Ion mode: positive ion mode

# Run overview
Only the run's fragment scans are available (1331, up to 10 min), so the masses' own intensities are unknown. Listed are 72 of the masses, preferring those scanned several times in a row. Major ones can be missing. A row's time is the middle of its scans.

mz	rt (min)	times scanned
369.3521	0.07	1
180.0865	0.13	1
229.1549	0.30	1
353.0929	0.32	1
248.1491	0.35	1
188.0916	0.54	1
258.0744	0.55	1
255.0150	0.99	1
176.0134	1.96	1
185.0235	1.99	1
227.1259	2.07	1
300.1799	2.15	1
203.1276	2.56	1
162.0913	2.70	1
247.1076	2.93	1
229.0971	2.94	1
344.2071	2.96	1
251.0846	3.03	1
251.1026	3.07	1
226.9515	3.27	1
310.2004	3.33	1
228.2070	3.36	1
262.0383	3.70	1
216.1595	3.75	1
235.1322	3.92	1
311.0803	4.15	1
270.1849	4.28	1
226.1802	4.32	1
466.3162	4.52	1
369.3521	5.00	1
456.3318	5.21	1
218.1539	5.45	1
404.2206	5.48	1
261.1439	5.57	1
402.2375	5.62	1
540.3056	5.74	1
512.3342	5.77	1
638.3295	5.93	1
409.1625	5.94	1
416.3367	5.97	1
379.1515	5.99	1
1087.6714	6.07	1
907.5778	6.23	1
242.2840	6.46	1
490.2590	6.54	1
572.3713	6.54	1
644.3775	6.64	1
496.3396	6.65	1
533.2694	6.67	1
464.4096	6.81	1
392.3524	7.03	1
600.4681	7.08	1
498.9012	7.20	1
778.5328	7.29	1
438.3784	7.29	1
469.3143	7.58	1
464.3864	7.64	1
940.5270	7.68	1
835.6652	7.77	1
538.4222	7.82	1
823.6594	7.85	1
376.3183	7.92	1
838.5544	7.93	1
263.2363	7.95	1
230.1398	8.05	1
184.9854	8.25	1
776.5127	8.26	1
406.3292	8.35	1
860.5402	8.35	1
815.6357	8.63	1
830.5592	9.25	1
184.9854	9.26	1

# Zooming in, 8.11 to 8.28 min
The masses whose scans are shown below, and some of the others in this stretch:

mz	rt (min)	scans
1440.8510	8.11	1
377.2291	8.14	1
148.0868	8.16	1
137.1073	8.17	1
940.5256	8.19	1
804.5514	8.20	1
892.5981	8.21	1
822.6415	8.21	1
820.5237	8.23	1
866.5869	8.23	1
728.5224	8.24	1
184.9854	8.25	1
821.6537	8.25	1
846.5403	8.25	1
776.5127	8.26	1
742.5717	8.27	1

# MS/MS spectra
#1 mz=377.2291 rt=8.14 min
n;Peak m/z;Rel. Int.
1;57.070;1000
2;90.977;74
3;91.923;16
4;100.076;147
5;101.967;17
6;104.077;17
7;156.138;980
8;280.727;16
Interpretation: Fragments with one fitting formula: 156.138 C9H18NO+, 100.076 C5H10NO+, 57.070 C4H9+. Candidate ion formulas, none certain: C17H33N2O7+ 0.13. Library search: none.

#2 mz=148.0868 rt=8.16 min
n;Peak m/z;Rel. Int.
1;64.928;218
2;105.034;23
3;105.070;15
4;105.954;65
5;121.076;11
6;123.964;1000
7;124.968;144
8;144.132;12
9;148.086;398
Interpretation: Best ion formula, uncertain: C8H10N3+. Another ion of the same compound would help confirm this. Some main peaks are unassigned, so the spectrum may be mixed.

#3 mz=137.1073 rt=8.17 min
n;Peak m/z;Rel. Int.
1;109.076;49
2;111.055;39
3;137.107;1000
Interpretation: Likely formula C8H12N2 ([M+H]+, ion C8H13N2+). A better scan would help confirm this. Estimated probability 0.77.
Possible structures for C8H12N2 [M+H]+ (probability): 0.05 2,3,5,6-Tetramethylpyrazine, Cc1nc(C)c(C)nc1C | 0.04 3,5-dimethyl-1-prop-2-enylpyrazole, C=CCn1nc(C)cc1C | 0.03 2-ethyl-3,5-dimethylpyrazine, CCc1ncc(C)nc1C | 0.88 not listed
Fragment ions: 137.107: C8H13N2+ precursor | 109.076: C6H9N2+ (C2H4 lost)

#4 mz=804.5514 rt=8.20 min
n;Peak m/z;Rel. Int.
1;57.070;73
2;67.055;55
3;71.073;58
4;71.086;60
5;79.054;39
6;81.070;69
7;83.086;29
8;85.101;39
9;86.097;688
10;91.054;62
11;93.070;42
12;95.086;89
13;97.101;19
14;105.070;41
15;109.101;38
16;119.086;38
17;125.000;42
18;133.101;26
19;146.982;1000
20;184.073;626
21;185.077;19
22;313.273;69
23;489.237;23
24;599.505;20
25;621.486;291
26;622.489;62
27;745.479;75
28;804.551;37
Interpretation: Likely formula C44H80NO8P ([M+Na]+, ion C44H80NNaO8P+). Estimated probability 0.76. Class: Glycerophospholipids.
Fragment ions: 804.551: C44H80NNaO8P+ precursor | 745.479: C41H71NaO8P+ (C3H9N lost) | 313.273: C19H37O3+ | 146.982: C2H5NaO4P+ | 105.070: C8H9+ | 95.086: C7H11+ | 93.070: C7H9+ | 91.054: C7H7+ | 86.097: C5H12N+ | 81.070: C6H9+ | 71.086: C5H11+ | 67.055: C5H7+ | 57.070: C4H9+

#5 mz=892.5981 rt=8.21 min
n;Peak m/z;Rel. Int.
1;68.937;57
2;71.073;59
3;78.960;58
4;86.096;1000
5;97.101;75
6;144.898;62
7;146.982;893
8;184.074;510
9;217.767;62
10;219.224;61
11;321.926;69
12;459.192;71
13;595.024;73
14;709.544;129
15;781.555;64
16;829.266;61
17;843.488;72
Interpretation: Fragments with one fitting formula: 97.101 C7H13+, 86.096 C5H12N+. No formula scored well. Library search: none.

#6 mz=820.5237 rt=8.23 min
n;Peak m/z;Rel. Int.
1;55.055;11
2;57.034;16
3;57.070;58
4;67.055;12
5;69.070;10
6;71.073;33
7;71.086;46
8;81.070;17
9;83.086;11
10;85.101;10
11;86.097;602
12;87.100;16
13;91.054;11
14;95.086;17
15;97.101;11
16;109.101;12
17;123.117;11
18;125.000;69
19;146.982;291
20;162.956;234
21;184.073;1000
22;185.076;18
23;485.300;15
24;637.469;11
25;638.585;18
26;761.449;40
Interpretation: Elutes with scan 4, and the two masses fit one molecule, C44H80NO8P, as [M+Na]+ there and [M+K]+ here. From this scan alone: Fragments with one fitting formula: 86.097 C5H12N+, 57.070 C4H9+. No formula scored well. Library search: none.

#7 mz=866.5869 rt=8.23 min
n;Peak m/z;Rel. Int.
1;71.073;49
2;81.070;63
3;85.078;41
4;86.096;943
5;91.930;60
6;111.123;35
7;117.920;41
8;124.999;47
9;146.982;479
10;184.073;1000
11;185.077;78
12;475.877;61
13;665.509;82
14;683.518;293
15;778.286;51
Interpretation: Tentatively the lipid PC 40:6;O2 (C48H84NO10P, [M+H]+). Estimated probability 0.61.
Fragment ions: 683.518: C43H72O4P+ | 184.073: C5H15NO4P+ | 124.999: C2H6O4P+ | 86.096: C5H12N+ | 81.070: C6H9+

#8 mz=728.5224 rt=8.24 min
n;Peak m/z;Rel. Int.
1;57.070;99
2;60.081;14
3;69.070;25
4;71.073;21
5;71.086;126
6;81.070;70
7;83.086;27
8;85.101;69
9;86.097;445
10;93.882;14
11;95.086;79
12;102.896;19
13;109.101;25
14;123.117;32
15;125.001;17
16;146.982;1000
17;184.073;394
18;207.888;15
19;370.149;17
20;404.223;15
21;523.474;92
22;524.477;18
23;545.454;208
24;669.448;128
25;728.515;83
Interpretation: Likely formula C38H76NO8P ([M+Na]+, ion C38H76NNaO8P+). Estimated probability 0.72. Class: Glycerophospholipids.
Fragment ions: 728.515: C38H76NNaO8P+ precursor | 669.448: C35H67NaO8P+ (C3H9N lost) | 523.474: C33H63O4+ | 146.982: C2H5NaO4P+ | 95.086: C7H11+ | 86.097: C5H12N+ | 85.101: C6H13+ | 81.070: C6H9+ | 71.086: C5H11+ | 57.070: C4H9+

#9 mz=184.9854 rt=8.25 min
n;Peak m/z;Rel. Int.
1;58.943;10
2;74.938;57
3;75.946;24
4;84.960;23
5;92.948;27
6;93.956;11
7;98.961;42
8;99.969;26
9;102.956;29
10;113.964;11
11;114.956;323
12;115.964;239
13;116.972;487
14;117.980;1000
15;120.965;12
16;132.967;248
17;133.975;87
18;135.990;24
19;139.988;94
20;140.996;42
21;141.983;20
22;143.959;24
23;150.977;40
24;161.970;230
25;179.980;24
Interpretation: Reads as inorganic or metal-containing ion. Estimated probability 0.80.

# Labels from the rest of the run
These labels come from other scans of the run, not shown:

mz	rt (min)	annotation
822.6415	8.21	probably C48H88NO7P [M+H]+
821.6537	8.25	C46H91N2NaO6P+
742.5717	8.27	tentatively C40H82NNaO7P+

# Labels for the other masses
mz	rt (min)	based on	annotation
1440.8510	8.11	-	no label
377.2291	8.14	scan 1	no label
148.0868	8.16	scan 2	tentatively C8H10N3+ (the spectrum may be mixed)
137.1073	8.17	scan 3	probably C8H12N2 [M+H]+
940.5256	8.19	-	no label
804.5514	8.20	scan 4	probably C44H80NO8P [M+Na]+
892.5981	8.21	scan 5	no label
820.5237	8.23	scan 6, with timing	probably [M+K]+ of the molecule that gives 804.5514 (C44H80NO8P)
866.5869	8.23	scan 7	tentatively PC 40:6;O2, C48H84NO10P [M+H]+
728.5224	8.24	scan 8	probably C38H76NO8P [M+Na]+
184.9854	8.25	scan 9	probably an inorganic or metal-containing ion
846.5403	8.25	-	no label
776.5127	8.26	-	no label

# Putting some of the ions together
- At 8.20 min, 2 masses probably come from one molecule, C44H80NO8P: 804.5514 [M+Na]+ and 820.5237 [M+K]+.